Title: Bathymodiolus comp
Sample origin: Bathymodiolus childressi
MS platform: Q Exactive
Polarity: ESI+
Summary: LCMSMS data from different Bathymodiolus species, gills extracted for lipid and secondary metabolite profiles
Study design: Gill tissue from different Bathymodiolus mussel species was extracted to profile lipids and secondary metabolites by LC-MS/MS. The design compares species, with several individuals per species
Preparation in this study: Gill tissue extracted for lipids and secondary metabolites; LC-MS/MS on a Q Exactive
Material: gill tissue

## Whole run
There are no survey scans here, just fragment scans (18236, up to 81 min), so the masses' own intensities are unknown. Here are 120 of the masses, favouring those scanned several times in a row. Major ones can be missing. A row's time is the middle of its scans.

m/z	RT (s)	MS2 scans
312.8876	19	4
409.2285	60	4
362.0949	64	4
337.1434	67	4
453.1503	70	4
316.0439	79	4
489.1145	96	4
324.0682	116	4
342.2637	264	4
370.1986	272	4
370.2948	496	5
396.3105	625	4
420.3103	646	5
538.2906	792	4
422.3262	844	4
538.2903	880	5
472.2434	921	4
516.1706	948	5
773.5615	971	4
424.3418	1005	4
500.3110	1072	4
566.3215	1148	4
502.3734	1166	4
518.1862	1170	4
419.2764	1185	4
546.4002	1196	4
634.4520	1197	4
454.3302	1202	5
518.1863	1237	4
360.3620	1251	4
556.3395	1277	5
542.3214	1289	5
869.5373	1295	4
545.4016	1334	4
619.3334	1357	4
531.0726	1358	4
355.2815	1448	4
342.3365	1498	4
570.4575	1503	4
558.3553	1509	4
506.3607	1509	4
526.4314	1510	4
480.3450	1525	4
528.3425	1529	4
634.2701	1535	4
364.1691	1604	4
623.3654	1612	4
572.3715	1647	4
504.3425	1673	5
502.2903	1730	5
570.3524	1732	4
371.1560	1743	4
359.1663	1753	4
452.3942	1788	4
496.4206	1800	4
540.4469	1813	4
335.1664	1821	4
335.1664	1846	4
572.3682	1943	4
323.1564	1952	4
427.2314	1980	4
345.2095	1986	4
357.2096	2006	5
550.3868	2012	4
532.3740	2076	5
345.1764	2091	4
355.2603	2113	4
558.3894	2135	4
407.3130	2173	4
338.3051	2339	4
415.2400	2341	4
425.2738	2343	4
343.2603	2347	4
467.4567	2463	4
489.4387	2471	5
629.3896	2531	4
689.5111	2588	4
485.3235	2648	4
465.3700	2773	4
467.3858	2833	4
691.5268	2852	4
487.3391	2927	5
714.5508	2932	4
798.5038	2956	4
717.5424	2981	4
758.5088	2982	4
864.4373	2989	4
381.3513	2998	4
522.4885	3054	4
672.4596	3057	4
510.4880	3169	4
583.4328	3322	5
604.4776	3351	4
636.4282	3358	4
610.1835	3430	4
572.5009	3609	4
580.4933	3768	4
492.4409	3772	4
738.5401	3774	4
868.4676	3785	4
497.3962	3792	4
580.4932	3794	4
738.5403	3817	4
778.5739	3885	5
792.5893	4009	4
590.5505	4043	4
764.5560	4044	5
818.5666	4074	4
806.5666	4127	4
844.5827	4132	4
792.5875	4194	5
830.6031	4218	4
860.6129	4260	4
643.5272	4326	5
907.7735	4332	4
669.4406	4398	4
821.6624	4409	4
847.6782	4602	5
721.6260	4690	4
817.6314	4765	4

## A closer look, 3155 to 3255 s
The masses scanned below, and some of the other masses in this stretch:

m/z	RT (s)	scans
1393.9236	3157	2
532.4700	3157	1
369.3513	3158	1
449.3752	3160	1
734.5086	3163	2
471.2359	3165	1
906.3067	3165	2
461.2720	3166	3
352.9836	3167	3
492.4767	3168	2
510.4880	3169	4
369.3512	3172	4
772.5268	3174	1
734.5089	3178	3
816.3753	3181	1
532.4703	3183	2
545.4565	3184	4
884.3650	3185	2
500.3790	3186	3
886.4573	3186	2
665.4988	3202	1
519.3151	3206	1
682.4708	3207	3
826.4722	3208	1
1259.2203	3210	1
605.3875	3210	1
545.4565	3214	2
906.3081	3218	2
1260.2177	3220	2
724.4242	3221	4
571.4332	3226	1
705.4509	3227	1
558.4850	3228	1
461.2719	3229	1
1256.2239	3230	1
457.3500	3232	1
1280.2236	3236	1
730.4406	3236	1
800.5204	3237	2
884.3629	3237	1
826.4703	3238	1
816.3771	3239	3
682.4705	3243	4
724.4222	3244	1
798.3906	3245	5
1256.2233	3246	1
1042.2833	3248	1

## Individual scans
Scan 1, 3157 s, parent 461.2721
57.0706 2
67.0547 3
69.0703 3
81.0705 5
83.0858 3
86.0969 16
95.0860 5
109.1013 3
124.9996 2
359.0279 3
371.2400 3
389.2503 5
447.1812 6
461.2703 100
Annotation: Low-mass fragments fit 109.1013 C8H13+, 95.0860 C7H11+, 86.0969 C5H12N+, 81.0705 C6H9+, 67.0547 C5H7+. No confident formula. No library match.

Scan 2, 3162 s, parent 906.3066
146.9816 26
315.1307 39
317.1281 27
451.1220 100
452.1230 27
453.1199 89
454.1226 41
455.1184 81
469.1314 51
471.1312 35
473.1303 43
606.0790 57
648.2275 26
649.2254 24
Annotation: No confident formula. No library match.

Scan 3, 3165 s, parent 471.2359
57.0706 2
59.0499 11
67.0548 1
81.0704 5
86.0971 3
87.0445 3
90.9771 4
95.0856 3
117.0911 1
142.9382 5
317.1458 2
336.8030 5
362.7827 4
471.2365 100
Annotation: Low-mass fragments fit 117.0911 C6H13O2+, 95.0856 C7H11+, 87.0445 C4H7O2+, 86.0971 C5H12N+, 81.0704 C6H9+. No confident formula. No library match.

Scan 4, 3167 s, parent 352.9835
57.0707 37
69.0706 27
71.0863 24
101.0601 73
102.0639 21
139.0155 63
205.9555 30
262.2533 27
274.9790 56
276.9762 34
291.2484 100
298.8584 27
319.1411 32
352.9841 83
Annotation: Low-mass fragments fit 101.0601 C5H9O2+, 71.0863 C5H11+, 69.0706 C5H9+. No confident formula. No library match.

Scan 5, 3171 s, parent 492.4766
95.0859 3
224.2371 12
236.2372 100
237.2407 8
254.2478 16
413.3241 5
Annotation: Peaks explained: 254.2478 C16H32NO+, 236.2372 C16H30N+, 224.2371 C15H30N+. Tentatively the lipid Cer 32:1;O2 (C32H63NO3, [M+H-H2O]+).

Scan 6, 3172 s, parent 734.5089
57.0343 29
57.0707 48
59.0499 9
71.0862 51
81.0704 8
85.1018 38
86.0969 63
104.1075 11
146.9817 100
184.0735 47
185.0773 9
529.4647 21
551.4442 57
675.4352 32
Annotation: C40H74NNaO7P+; most likely C40H74NO7P as [M+Na]+. No structure assigned. Class: Glycerophospholipids.

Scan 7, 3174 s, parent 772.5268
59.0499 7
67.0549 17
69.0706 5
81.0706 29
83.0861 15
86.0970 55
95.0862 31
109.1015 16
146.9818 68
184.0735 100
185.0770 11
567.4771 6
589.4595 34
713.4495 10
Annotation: Low-mass fragments fit 109.1015 C8H13+, 95.0862 C7H11+, 86.0970 C5H12N+, 81.0706 C6H9+, 67.0549 C5H7+. No confident formula. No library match.

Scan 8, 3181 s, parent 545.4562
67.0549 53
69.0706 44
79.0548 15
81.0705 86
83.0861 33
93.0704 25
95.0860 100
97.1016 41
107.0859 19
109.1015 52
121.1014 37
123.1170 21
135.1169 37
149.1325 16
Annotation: Best ion formula, uncertain: C35H61O4+.

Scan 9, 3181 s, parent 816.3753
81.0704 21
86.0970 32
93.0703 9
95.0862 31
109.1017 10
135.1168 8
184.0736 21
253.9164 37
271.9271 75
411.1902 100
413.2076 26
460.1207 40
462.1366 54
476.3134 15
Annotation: Low-mass fragments fit 109.1017 C8H13+, 95.0862 C7H11+, 93.0703 C7H9+, 86.0970 C5H12N+, 81.0704 C6H9+. No confident formula. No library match.

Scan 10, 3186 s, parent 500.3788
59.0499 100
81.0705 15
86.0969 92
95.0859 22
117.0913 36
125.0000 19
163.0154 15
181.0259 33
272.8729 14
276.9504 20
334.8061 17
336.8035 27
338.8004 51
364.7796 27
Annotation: Best ion formula, uncertain: C24H54NO9+.

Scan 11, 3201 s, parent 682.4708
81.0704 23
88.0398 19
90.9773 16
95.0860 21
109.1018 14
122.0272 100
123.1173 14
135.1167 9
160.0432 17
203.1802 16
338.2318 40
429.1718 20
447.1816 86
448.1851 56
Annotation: Low-mass fragments fit 123.1173 C9H15+, 109.1018 C8H13+, 95.0860 C7H11+, 88.0398 C3H6NO2+, 81.0704 C6H9+. No confident formula. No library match.

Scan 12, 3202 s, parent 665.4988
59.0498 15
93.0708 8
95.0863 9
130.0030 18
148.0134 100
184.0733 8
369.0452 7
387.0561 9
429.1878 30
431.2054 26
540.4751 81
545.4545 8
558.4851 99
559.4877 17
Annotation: C36H71N2NaO5P+; most likely C36H71N2O5P as [M+Na]+. No structure assigned. This ion alone may not settle the call.

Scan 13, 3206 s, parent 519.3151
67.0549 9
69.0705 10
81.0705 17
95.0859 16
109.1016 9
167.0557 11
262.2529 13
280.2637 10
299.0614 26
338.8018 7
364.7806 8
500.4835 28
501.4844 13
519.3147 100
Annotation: Reads as siloxane background ion. A better scan would help confirm this.

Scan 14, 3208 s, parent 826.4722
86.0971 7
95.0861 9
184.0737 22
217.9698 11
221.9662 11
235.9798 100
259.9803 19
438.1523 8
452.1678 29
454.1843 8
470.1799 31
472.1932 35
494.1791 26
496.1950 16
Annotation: Low-mass fragments fit 95.0861 C7H11+, 86.0971 C5H12N+. No confident formula. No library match.

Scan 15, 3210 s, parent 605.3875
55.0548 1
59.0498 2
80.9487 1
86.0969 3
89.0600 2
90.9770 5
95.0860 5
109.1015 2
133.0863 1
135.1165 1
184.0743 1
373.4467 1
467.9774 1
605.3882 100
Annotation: Low-mass fragments fit 109.1015 C8H13+, 95.0860 C7H11+, 89.0600 C4H9O2+, 86.0969 C5H12N+, 59.0498 C3H7O+. No confident formula. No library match.

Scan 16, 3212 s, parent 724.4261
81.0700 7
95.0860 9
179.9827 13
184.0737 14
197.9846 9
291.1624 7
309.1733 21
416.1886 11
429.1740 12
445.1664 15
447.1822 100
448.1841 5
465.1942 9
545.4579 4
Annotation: Low-mass fragments fit 95.0860 C7H11+, 81.0700 C6H9+. No confident formula. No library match.

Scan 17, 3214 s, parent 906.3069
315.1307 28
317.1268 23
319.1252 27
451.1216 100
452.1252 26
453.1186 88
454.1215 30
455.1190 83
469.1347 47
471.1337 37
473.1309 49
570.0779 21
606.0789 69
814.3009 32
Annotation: No confident formula. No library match.

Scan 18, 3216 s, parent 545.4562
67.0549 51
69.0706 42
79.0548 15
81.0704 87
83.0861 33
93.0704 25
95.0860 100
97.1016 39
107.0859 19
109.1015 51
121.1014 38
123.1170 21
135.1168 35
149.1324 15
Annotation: Best ion formula, uncertain: C35H61O4+.

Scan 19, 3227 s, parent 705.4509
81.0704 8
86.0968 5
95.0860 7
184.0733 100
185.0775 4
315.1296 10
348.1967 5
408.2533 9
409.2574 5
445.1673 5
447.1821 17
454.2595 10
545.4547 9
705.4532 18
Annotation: Low-mass fragments fit 95.0860 C7H11+, 81.0704 C6H9+. No confident formula. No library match.

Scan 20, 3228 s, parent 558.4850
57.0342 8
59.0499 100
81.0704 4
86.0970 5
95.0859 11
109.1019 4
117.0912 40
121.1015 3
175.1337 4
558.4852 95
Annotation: Low-mass fragments fit 117.0912 C6H13O2+, 95.0859 C7H11+, 86.0970 C5H12N+, 57.0342 C3H5O+. No confident formula. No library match.

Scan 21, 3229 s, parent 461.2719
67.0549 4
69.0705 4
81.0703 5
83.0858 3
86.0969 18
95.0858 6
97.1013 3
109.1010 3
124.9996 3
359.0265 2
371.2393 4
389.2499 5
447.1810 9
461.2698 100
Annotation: Low-mass fragments fit 95.0858 C7H11+, 86.0969 C5H12N+, 81.0703 C6H9+, 69.0705 C5H9+, 67.0549 C5H7+. No confident formula. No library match.

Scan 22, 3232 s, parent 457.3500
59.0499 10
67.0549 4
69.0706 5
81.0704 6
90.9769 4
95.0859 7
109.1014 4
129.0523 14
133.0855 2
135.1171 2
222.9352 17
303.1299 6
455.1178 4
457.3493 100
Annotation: Low-mass fragments fit 109.1014 C8H13+, 95.0859 C7H11+, 81.0704 C6H9+, 69.0706 C5H9+, 67.0549 C5H7+. No confident formula. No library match.

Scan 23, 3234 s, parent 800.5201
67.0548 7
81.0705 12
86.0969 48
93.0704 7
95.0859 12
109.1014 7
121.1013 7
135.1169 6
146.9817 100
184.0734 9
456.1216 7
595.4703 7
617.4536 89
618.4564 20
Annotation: Tentatively the lipid PC 36:6 (C44H76NO8P, [M+Na]+).

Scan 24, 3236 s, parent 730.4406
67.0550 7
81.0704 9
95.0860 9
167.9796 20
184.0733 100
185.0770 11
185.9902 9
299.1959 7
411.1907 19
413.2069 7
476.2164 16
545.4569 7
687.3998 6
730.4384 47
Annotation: Low-mass fragments fit 95.0860 C7H11+, 81.0704 C6H9+. No confident formula. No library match.

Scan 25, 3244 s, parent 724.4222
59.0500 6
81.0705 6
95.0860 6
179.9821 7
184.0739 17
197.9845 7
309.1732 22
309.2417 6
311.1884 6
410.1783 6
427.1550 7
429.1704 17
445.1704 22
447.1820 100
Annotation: Low-mass fragments fit 95.0860 C7H11+, 81.0705 C6H9+. No confident formula. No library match.

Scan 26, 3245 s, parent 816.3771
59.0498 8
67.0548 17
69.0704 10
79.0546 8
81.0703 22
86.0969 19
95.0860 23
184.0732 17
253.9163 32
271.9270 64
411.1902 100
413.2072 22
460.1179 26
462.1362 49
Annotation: Low-mass fragments fit 95.0860 C7H11+, 86.0969 C5H12N+, 81.0703 C6H9+, 69.0704 C5H9+, 67.0548 C5H7+. No confident formula. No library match.

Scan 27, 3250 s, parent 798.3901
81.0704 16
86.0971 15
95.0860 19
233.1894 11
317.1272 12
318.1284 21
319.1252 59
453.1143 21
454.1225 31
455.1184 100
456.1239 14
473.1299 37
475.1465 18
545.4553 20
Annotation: Low-mass fragments fit 95.0860 C7H11+, 86.0971 C5H12N+, 81.0704 C6H9+. No confident formula. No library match.

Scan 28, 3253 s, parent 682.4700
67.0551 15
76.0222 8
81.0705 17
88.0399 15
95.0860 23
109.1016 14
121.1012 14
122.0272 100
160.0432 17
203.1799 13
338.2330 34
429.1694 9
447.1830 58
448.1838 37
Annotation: Low-mass fragments fit 121.1012 C9H13+, 109.1016 C8H13+, 95.0860 C7H11+, 88.0399 C3H6NO2+, 81.0705 C6H9+. No confident formula. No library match.

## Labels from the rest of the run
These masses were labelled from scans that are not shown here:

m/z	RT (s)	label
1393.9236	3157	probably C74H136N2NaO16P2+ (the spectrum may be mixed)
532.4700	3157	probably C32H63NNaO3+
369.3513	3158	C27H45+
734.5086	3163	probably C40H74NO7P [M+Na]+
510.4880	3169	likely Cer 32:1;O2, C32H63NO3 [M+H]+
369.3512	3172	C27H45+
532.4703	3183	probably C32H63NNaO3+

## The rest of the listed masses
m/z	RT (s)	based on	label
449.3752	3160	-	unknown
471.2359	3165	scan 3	unknown
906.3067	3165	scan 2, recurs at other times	unknown (perhaps background, or a peak's tail)
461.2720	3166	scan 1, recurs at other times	unknown (perhaps background, or a peak's tail)
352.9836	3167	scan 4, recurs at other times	unknown (perhaps background, or a peak's tail)
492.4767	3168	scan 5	tentatively Cer 32:1;O2, C32H63NO3 [M+H-H2O]+
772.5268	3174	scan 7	unknown
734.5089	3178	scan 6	probably C40H74NO7P [M+Na]+
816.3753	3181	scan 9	unknown
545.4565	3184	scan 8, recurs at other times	tentatively C35H61O4+ (perhaps background, or a peak's tail)
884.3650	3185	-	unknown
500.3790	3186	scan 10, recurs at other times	tentatively C24H54NO9+ (perhaps background, or a peak's tail)
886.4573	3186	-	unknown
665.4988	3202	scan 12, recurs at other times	probably C36H71N2O5P [M+Na]+ (perhaps background, or a peak's tail)
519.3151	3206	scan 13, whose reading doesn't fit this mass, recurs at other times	unknown (perhaps background, or a peak's tail)
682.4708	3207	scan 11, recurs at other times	unknown (perhaps background, or a peak's tail)
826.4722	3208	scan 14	unknown
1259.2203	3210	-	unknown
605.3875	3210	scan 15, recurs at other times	unknown (perhaps background, or a peak's tail)
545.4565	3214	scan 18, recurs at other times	tentatively C35H61O4+ (perhaps background, or a peak's tail)
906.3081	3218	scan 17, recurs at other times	unknown (perhaps background, or a peak's tail)
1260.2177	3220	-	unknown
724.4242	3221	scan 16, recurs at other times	unknown (perhaps background, or a peak's tail)
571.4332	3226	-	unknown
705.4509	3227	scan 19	unknown
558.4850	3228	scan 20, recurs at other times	unknown (perhaps background, or a peak's tail)
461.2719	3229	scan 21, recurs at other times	unknown (perhaps background, or a peak's tail)
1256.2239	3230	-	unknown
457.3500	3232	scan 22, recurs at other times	unknown (perhaps background, or a peak's tail)
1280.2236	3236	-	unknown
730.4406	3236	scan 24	unknown
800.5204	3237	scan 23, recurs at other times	tentatively PC 36:6, C44H76NO8P [M+Na]+ (perhaps background, or a peak's tail)
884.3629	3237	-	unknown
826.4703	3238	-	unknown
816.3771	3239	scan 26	unknown
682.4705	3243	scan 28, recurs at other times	unknown (perhaps background, or a peak's tail)
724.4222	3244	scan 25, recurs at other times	unknown (perhaps background, or a peak's tail)
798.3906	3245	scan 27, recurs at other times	unknown (perhaps background, or a peak's tail)
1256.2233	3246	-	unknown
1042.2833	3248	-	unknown